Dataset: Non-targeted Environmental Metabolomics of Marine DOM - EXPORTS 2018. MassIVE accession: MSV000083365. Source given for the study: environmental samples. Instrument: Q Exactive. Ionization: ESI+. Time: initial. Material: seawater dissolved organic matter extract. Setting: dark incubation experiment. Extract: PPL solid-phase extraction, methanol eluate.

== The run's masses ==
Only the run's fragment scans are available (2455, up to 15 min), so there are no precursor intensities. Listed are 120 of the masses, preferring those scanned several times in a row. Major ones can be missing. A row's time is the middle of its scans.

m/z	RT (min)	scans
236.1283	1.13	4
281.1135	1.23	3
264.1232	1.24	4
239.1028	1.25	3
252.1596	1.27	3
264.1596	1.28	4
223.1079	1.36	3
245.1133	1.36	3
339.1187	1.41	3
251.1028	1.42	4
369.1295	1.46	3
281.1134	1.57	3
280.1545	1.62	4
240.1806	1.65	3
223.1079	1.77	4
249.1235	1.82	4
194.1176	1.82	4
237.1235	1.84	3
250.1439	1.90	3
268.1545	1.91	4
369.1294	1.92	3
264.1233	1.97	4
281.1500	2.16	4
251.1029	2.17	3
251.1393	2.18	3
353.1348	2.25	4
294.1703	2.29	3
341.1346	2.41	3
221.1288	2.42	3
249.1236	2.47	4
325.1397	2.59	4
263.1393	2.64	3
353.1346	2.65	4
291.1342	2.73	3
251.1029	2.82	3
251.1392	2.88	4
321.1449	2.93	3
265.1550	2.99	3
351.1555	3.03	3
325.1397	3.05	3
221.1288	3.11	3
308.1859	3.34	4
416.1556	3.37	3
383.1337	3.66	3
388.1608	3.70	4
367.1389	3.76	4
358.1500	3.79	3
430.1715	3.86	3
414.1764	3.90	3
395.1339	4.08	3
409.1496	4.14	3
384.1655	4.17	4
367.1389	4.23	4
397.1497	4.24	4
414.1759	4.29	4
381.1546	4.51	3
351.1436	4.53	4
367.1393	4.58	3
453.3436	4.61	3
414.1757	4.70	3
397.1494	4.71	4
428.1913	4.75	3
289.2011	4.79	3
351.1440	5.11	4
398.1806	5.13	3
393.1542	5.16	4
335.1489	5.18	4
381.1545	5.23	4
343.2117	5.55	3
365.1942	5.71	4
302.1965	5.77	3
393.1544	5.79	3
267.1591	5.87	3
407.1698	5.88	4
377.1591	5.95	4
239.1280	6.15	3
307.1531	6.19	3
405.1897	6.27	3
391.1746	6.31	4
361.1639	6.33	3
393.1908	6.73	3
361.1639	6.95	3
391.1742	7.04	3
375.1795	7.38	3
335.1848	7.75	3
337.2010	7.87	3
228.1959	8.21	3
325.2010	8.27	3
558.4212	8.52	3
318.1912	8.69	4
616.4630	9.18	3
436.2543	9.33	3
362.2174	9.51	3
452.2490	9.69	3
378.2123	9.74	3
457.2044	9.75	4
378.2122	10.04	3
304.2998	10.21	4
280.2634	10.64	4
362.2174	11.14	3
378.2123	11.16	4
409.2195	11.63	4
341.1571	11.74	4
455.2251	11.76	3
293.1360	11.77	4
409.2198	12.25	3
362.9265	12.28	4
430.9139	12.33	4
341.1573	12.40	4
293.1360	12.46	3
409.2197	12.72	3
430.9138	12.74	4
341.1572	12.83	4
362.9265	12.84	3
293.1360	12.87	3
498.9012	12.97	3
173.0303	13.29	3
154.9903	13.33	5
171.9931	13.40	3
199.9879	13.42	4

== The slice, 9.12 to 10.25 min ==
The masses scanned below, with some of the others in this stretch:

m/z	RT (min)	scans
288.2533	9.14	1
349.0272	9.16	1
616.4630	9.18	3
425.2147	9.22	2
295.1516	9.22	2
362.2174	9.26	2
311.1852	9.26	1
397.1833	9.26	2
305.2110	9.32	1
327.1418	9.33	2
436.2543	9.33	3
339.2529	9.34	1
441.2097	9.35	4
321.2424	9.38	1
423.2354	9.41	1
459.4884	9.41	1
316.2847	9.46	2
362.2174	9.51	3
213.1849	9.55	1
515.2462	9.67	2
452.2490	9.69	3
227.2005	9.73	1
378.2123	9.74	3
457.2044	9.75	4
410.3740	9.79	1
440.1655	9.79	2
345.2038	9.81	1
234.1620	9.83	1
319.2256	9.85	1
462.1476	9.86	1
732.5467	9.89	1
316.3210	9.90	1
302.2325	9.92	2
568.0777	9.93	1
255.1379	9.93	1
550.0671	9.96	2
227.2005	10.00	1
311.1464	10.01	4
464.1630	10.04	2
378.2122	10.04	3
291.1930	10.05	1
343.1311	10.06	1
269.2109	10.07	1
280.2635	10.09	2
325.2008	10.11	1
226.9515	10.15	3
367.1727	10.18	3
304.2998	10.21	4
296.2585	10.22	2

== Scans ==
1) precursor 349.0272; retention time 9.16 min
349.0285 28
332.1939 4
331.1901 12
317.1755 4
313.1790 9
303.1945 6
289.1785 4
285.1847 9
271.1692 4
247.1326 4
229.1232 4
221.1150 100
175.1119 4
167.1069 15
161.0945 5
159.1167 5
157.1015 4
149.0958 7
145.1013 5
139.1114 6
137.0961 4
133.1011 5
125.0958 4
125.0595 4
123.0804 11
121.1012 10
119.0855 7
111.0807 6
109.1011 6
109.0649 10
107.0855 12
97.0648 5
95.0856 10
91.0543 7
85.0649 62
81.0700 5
Tentative composition C14H16Cl3N2O2+. The call may need more than this one scan.

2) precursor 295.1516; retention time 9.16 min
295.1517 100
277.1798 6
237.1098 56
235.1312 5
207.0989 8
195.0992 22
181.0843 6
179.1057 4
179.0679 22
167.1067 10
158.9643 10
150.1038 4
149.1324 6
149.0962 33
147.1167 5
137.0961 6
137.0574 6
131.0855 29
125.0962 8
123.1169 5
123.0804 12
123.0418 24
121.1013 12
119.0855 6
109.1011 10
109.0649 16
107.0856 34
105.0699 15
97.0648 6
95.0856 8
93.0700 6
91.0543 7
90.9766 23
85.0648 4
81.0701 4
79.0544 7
Ion C14H24NaO5+, likely [M+Na]+ of C14H24O5; structure open. A better scan would help confirm this.
Peak formulas, by exact mass: 79.0544 = C6H7+; 81.0701 = C6H9+; 85.0648 = C5H9O+; 91.0543 = C7H7+; 93.0700 = C7H9+; 95.0856 = C7H11+; 97.0648 = C6H9O+; 105.0699 = C8H9+; 107.0856 = C8H11+; 109.0649 = C7H9O+; 109.1011 = C8H13+; 119.0855 = C9H11+; 121.1013 = C9H13+; 123.0418 = C5H8NaO2+; 123.1169 = C9H15+; 125.0962 = C8H13O+; 131.0855 = C10H11+; 137.0574 = C6H10NaO2+; 137.0961 = C9H13O+; 147.1167 = C11H15+; 149.0962 = C10H13O+; 149.1324 = C11H17+; 167.1067 = C10H15O2+; 179.0679 = C8H12NaO3+; 179.1057 = C11H15O2+; 181.0843 = C8H14NaO3+; 195.0992 = C9H16NaO3+; 207.0989 = C10H16NaO3+; 235.1312 = C12H20NaO3+; 237.1098 = C11H18NaO4+; 295.1517 = precursor

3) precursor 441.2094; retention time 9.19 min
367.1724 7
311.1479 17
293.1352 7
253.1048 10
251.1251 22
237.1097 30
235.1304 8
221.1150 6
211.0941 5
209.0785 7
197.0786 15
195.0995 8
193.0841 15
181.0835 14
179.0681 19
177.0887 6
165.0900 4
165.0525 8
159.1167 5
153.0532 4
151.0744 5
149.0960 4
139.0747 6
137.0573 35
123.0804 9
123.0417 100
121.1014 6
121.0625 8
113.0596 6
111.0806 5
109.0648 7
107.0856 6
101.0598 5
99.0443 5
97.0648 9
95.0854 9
Ion C20H34NaO9+, likely [M+Na]+ of C20H34O9; structure open.
Peak formulas, by exact mass: 95.0854 = C7H11+; 97.0648 = C6H9O+; 99.0443 = C5H7O2+; 101.0598 = C5H9O2+; 107.0856 = C8H11+; 109.0648 = C7H9O+; 111.0806 = C7H11O+; 113.0596 = C6H9O2+; 121.0625 = C6H10NaO+; 121.1014 = C9H13+; 123.0417 = C5H8NaO2+; 137.0573 = C6H10NaO2+; 139.0747 = C8H11O2+; 149.0960 = C10H13O+; 151.0744 = C9H11O2+; 153.0532 = C6H10NaO3+; 159.1167 = C12H15+; 165.0525 = C7H10NaO3+; 177.0887 = C9H14NaO2+; 179.0681 = C8H12NaO3+; 181.0835 = C8H14NaO3+; 193.0841 = C9H14NaO3+; 195.0995 = C9H16NaO3+; 197.0786 = C8H14NaO4+; 209.0785 = C9H14NaO4+; 211.0941 = C9H16NaO4+; 221.1150 = C11H18NaO3+; 235.1304 = C12H20NaO3+; 237.1097 = C11H18NaO4+; 251.1251 = C12H20NaO4+; 253.1048 = C11H18NaO5+; 293.1352 = C14H22NaO5+; 367.1724 = C17H28NaO7+

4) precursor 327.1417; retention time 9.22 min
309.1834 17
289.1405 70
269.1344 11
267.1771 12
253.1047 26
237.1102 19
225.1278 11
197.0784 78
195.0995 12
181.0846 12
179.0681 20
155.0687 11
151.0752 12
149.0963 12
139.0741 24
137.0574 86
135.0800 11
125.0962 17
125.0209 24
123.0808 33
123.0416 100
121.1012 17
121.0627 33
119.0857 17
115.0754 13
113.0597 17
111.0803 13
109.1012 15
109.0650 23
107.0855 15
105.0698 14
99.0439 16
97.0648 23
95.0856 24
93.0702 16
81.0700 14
Tentative composition C14H24NaO7+.
Peak formulas, by exact mass: 81.0700 = C6H9+; 93.0702 = C7H9+; 95.0856 = C7H11+; 97.0648 = C6H9O+; 99.0439 = C5H7O2+; 105.0698 = C8H9+; 107.0855 = C8H11+; 109.0650 = C7H9O+; 109.1012 = C8H13+; 111.0803 = C7H11O+; 113.0597 = C6H9O2+; 115.0754 = C6H11O2+; 119.0857 = C9H11+; 121.0627 = C6H10NaO+; 121.1012 = C9H13+; 123.0416 = C5H8NaO2+; 125.0209 = C4H6NaO3+; 125.0962 = C8H13O+; 135.0800 = C9H11O+; 137.0574 = C6H10NaO2+; 149.0963 = C10H13O+; 151.0752 = C9H11O2+; 155.0687 = C6H12NaO3+; 179.0681 = C8H12NaO3+; 195.0995 = C9H16NaO3+; 197.0784 = C8H14NaO4+; 237.1102 = C11H18NaO4+; 253.1047 = C11H18NaO5+

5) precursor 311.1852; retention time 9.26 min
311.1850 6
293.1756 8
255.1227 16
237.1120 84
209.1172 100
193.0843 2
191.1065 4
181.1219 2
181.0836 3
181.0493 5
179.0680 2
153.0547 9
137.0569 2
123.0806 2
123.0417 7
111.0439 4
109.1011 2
Ion C17H27O5+, likely [M+H]+ of C17H26O5; structure open.
Peak formulas, by exact mass: 111.0439 = C6H7O2+; 153.0547 = C8H9O3+; 181.0493 = C9H9O4+; 191.1065 = C12H15O2+; 209.1172 = C12H17O3+; 237.1120 = C13H17O4+; 255.1227 = C13H19O5+; 293.1756 = C17H25O4+; 311.1850 = precursor

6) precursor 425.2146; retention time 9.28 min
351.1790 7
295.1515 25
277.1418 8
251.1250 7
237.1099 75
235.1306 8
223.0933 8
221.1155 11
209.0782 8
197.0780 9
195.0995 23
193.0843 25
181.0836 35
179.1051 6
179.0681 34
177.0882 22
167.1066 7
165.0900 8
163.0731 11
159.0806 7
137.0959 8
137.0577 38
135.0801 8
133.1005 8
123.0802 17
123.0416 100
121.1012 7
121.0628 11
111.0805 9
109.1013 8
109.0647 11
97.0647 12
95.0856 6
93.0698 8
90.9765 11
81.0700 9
Low-mass fragments fit 137.0959 C9H13O+, 135.0801 C9H11O+, 121.1012 C9H13+, 111.0805 C7H11O+, 109.1013 C8H13+, 109.0647 C7H9O+, 97.0647 C6H9O+, 95.0856 C7H11+, 93.0698 C7H9+, 81.0700 C6H9+. Candidate ion formulas, none certain: C20H34NaO8+ 0.28. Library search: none.

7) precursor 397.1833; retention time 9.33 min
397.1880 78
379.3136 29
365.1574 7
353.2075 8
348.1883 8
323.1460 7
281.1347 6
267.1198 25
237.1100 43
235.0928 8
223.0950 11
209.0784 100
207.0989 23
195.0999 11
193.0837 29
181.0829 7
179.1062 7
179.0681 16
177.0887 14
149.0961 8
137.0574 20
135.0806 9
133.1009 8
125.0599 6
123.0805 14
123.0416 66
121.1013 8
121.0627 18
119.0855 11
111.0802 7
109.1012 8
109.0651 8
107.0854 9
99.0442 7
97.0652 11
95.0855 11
Low-mass fragments fit 149.0961 C10H13O+, 135.0806 C9H11O+, 133.1009 C10H13+, 125.0599 C7H9O2+, 121.1013 C9H13+, 119.0855 C9H11+, 111.0802 C7H11O+, 109.1012 C8H13+, 109.0651 C7H9O+, 107.0854 C8H11+, 99.0442 C5H7O2+, 97.0652 C6H9O+, 95.0855 C7H11+. Candidate ion formulas, none certain: C18H30NaO8+ 0.26. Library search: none.

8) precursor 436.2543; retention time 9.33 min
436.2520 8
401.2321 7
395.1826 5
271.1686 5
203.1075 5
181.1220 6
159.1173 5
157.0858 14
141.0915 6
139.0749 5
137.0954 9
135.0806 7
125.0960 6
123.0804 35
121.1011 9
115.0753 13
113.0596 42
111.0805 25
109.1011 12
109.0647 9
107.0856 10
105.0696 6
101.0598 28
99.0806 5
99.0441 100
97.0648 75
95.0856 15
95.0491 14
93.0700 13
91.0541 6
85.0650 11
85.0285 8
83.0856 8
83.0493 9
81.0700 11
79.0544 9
Ion C20H38NO9+, likely [M+NH4]+ of C20H34O9; structure open.
Peak formulas, by exact mass: 79.0544 = C6H7+; 81.0700 = C6H9+; 83.0493 = C5H7O+; 83.0856 = C6H11+; 85.0285 = C4H5O2+; 85.0650 = C5H9O+; 91.0541 = C7H7+; 93.0700 = C7H9+; 95.0491 = C6H7O+; 95.0856 = C7H11+; 97.0648 = C6H9O+; 99.0441 = C5H7O2+; 99.0806 = C6H11O+; 101.0598 = C5H9O2+; 105.0696 = C8H9+; 107.0856 = C8H11+; 109.0647 = C7H9O+; 109.1011 = C8H13+; 111.0805 = C7H11O+; 113.0596 = C6H9O2+; 115.0753 = C6H11O2+; 121.1011 = C9H13+; 125.0960 = C8H13O+; 135.0806 = C9H11O+; 137.0954 = C9H13O+; 139.0749 = C8H11O2+; 141.0915 = C8H13O2+; 157.0858 = C8H13O3+; 159.1173 = C12H15+; 181.1220 = C11H17O2+; 203.1075 = C13H15O2+; 271.1686 = C18H23O2+; 436.2520 = precursor

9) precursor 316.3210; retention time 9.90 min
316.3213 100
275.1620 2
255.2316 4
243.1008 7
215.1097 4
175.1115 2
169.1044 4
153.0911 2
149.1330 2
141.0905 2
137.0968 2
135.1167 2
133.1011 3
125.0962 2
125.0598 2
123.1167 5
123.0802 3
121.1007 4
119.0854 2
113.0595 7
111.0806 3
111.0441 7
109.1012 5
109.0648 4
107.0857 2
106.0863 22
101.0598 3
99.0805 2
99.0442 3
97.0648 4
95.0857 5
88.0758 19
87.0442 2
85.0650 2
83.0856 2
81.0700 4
Tentative composition C19H42NO2+.
Peak formulas, by exact mass: 81.0700 = C6H9+; 83.0856 = C6H11+; 85.0650 = C5H9O+; 87.0442 = C4H7O2+; 88.0758 = C4H10NO+; 95.0857 = C7H11+; 97.0648 = C6H9O+; 99.0805 = C6H11O+; 101.0598 = C5H9O2+; 106.0863 = C4H12NO2+; 107.0857 = C8H11+; 109.1012 = C8H13+; 111.0806 = C7H11O+; 121.1007 = C9H13+; 123.1167 = C9H15+; 125.0962 = C8H13O+; 135.1167 = C10H15+; 149.1330 = C11H17+; 316.3213 = precursor

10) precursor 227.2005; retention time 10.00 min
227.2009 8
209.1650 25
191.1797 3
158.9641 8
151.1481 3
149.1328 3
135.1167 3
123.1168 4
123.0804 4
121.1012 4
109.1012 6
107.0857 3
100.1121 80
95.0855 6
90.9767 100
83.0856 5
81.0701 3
Ion formula C14H27O2+; adduct and structure open. A better scan would help confirm this. Much of the strong signal is not assigned to this ion.

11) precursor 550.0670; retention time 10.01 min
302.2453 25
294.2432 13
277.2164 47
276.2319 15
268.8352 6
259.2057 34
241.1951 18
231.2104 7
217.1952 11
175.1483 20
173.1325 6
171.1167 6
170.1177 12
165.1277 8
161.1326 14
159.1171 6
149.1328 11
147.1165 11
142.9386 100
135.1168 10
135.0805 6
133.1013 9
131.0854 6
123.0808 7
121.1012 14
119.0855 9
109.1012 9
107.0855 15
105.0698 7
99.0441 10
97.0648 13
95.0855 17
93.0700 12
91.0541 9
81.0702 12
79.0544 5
Low-mass fragments fit 173.1325 C13H17+, 171.1167 C13H15+, 170.1177 C9H16NO2+, 165.1277 C11H17O+, 161.1326 C12H17+, 159.1171 C12H15+, 149.1328 C11H17+, 147.1165 C11H15+, 135.1168 C10H15+, 135.0805 C9H11O+, 133.1013 C10H13+, 131.0854 C10H11+, 121.1012 C9H13+, 119.0855 C9H11+, 109.1012 C8H13+, 107.0855 C8H11+, 105.0698 C8H9+, 99.0441 C5H7O2+, 97.0648 C6H9O+, 95.0855 C7H11+, 93.0700 C7H9+, 91.0541 C7H7+, 81.0702 C6H9+, 79.0544 C6H7+. Formula: undetermined. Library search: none.

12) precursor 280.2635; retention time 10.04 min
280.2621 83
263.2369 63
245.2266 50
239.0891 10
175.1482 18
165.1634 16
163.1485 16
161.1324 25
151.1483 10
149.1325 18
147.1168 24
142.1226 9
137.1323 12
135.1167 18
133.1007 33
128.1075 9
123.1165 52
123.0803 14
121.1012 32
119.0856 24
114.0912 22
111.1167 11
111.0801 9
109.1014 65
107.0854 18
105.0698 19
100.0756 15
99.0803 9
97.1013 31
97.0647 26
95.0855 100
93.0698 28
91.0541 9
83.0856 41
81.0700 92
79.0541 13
Likely the lipid FA 18:2 amide (C18H33NO, [M+H]+).
Peak formulas, by exact mass: 79.0541 = C6H7+; 81.0700 = C6H9+; 83.0856 = C6H11+; 91.0541 = C7H7+; 93.0698 = C7H9+; 95.0855 = C7H11+; 97.0647 = C6H9O+; 97.1013 = C7H13+; 99.0803 = C6H11O+; 100.0756 = C5H10NO+; 105.0698 = C8H9+; 107.0854 = C8H11+; 109.1014 = C8H13+; 111.0801 = C7H11O+; 111.1167 = C8H15+; 114.0912 = C6H12NO+; 119.0856 = C9H11+; 121.1012 = C9H13+; 123.1165 = C9H15+; 128.1075 = C7H14NO+; 133.1007 = C10H13+; 135.1167 = C10H15+; 137.1323 = C10H17+; 142.1226 = C8H16NO+; 147.1168 = C11H15+; 149.1325 = C11H17+; 151.1483 = C11H19+; 163.1485 = C12H19+; 165.1634 = C12H21+; 245.2266 = C18H29+; 263.2369 = C18H31O+; 280.2621 = precursor

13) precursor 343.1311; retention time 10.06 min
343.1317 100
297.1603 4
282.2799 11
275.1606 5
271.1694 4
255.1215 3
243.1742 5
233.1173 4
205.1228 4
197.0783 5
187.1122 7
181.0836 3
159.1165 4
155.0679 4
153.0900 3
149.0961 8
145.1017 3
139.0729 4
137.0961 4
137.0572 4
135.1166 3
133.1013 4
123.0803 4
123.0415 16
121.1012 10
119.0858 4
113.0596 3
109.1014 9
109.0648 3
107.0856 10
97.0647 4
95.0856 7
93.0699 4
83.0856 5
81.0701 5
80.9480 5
Low-mass fragments fit 159.1165 C12H15+, 149.0961 C10H13O+, 137.0961 C9H13O+, 135.1166 C10H15+, 133.1013 C10H13+, 121.1012 C9H13+, 119.0858 C9H11+, 113.0596 C6H9O2+, 109.1014 C8H13+, 109.0648 C7H9O+, 107.0856 C8H11+, 97.0647 C6H9O+, 95.0856 C7H11+, 93.0699 C7H9+, 83.0856 C6H11+, 81.0701 C6H9+. Formula: undetermined. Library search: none.

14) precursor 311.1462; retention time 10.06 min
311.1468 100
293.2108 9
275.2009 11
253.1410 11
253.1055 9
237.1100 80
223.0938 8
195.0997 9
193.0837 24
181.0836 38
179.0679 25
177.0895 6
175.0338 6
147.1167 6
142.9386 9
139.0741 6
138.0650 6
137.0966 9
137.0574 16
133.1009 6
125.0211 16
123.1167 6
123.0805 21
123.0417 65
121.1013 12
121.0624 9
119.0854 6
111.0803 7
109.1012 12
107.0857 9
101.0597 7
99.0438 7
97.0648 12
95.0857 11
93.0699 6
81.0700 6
Ion C14H24NaO6+, likely [M+Na]+ of C14H24O6; structure open.
Peak formulas, by exact mass: 81.0700 = C6H9+; 93.0699 = C7H9+; 95.0857 = C7H11+; 97.0648 = C6H9O+; 99.0438 = C5H7O2+; 101.0597 = C5H9O2+; 107.0857 = C8H11+; 109.1012 = C8H13+; 111.0803 = C7H11O+; 119.0854 = C9H11+; 121.0624 = C6H10NaO+; 121.1013 = C9H13+; 123.0417 = C5H8NaO2+; 123.1167 = C9H15+; 125.0211 = C4H6NaO3+; 133.1009 = C10H13+; 137.0574 = C6H10NaO2+; 137.0966 = C9H13O+; 147.1167 = C11H15+; 177.0895 = C9H14NaO2+; 179.0679 = C8H12NaO3+; 181.0836 = C8H14NaO3+; 193.0837 = C9H14NaO3+; 195.0997 = C9H16NaO3+; 223.0938 = C10H16NaO4+; 237.1100 = C11H18NaO4+; 253.1055 = C11H18NaO5+; 253.1410 = C12H22NaO4+; 311.1468 = precursor

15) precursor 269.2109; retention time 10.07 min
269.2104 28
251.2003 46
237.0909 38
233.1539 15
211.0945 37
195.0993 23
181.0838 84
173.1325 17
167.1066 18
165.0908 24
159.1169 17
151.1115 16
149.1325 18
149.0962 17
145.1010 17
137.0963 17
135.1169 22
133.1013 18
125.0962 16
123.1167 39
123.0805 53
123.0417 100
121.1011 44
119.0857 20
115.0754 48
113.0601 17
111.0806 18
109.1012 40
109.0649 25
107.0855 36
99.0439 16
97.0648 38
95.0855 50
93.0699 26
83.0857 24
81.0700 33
Tentative composition C16H29O3+. Another ion of the same compound would help confirm this.
Peak formulas, by exact mass: 81.0700 = C6H9+; 83.0857 = C6H11+; 93.0699 = C7H9+; 95.0855 = C7H11+; 97.0648 = C6H9O+; 99.0439 = C5H7O2+; 107.0855 = C8H11+; 109.0649 = C7H9O+; 109.1012 = C8H13+; 111.0806 = C7H11O+; 113.0601 = C6H9O2+; 115.0754 = C6H11O2+; 119.0857 = C9H11+; 121.1011 = C9H13+; 123.1167 = C9H15+; 125.0962 = C8H13O+; 133.1013 = C10H13+; 135.1169 = C10H15+; 137.0963 = C9H13O+; 145.1010 = C11H13+; 149.1325 = C11H17+; 151.1115 = C10H15O+; 167.1066 = C10H15O2+; 173.1325 = C13H17+; 251.2003 = C16H27O2+; 269.2104 = precursor

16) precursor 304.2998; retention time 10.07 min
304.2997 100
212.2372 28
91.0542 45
Benzododecinium, CCCCCCCCCCCC[N+](C)(C)Cc1ccccc1 or a close isomer (C21H38N, [M]+). Class: Benzene and substituted derivatives.
Peak formulas, by exact mass: 91.0542 = C7H7+; 212.2372 = C14H30N+; 304.2997 = precursor

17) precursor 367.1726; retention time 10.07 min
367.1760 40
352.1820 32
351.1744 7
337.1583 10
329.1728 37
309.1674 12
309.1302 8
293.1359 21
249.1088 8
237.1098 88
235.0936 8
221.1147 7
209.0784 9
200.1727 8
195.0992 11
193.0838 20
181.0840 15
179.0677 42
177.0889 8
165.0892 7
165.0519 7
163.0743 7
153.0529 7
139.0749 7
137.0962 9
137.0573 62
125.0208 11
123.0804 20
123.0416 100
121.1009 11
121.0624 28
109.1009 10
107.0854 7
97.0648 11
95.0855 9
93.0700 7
Tentative composition C17H28NaO7+.
Peak formulas, by exact mass: 93.0700 = C7H9+; 95.0855 = C7H11+; 97.0648 = C6H9O+; 107.0854 = C8H11+; 109.1009 = C8H13+; 121.0624 = C6H10NaO+; 121.1009 = C9H13+; 123.0416 = C5H8NaO2+; 125.0208 = C4H6NaO3+; 137.0573 = C6H10NaO2+; 137.0962 = C9H13O+; 139.0749 = C8H11O2+; 153.0529 = C6H10NaO3+; 165.0519 = C7H10NaO3+; 165.0892 = C8H14NaO2+; 177.0889 = C9H14NaO2+; 179.0677 = C8H12NaO3+; 181.0840 = C8H14NaO3+; 193.0838 = C9H14NaO3+; 195.0992 = C9H16NaO3+; 209.0784 = C9H14NaO4+; 221.1147 = C11H18NaO3+; 235.0936 = C11H16NaO4+; 237.1098 = C11H18NaO4+; 249.1088 = C12H18NaO4+; 293.1359 = C14H22NaO5+; 309.1302 = C14H22NaO6+; 309.1674 = C15H26NaO5+; 367.1760 = precursor

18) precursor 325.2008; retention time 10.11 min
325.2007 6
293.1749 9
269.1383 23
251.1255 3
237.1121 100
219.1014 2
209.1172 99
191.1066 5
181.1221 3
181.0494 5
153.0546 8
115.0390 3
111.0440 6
Ion C18H29O5+, likely [M+H]+ of C18H28O5; structure open.
Peak formulas, by exact mass: 111.0440 = C6H7O2+; 153.0546 = C8H9O3+; 181.0494 = C9H9O4+; 191.1066 = C12H15O2+; 209.1172 = C12H17O3+; 237.1121 = C13H17O4+; 269.1383 = C14H21O5+; 293.1749 = C17H25O4+; 325.2007 = precursor

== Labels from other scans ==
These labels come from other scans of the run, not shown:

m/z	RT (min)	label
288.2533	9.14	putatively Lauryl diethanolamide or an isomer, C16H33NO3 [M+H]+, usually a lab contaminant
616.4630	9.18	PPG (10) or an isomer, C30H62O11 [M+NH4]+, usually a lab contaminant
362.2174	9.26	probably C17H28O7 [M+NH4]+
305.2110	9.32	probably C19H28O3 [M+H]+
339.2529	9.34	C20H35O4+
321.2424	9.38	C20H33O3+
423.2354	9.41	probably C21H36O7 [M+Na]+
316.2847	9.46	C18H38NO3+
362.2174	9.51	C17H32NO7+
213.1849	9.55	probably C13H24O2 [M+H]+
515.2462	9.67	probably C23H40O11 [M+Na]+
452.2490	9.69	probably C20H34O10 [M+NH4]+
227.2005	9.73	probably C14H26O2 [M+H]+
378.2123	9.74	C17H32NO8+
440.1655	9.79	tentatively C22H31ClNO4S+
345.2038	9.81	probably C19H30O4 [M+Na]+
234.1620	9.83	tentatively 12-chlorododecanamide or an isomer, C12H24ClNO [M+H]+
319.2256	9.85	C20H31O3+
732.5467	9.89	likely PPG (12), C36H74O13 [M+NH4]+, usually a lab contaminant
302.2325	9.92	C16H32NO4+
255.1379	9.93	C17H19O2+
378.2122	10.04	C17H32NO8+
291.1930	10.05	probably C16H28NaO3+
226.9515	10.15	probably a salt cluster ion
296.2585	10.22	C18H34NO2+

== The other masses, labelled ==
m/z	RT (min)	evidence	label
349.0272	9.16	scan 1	tentatively C14H16Cl3N2O2+
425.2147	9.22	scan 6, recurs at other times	unknown (perhaps background, or a peak's tail)
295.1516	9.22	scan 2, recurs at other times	probably C14H24O5 [M+Na]+ (perhaps background, or a peak's tail)
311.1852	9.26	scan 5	probably C17H26O5 [M+H]+
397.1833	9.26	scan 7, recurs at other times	unknown (perhaps background, or a peak's tail)
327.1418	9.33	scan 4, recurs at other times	tentatively C14H24NaO7+ (perhaps background, or a peak's tail)
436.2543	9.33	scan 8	probably C20H34O9 [M+NH4]+
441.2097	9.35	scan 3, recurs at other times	probably C20H34O9 [M+Na]+ (perhaps background, or a peak's tail)
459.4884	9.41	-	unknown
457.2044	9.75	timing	probably [M+Na]+ of the molecule that gives 452.2490 (C20H34O10)
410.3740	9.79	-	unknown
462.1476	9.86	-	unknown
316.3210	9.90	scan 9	tentatively C19H42NO2+
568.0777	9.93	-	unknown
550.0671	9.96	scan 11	unknown
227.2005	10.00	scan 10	probably C14H27O2+ (the spectrum may be mixed)
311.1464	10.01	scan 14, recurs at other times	probably C14H24O6 [M+Na]+ (perhaps background, or a peak's tail)
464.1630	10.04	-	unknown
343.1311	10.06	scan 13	unknown
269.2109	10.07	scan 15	tentatively C16H29O3+
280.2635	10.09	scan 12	likely FA 18:2 amide, C18H33NO [M+H]+
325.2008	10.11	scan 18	probably C18H28O5 [M+H]+
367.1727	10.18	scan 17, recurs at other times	tentatively C17H28NaO7+ (perhaps background, or a peak's tail)
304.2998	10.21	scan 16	Benzododecinium or an isomer, C21H38N [M]+, usually a lab contaminant

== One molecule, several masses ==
- At 9.69 min, 2 masses probably come from one molecule, C20H34O10: 452.2490 [M+NH4]+ and 457.2044 [M+Na]+.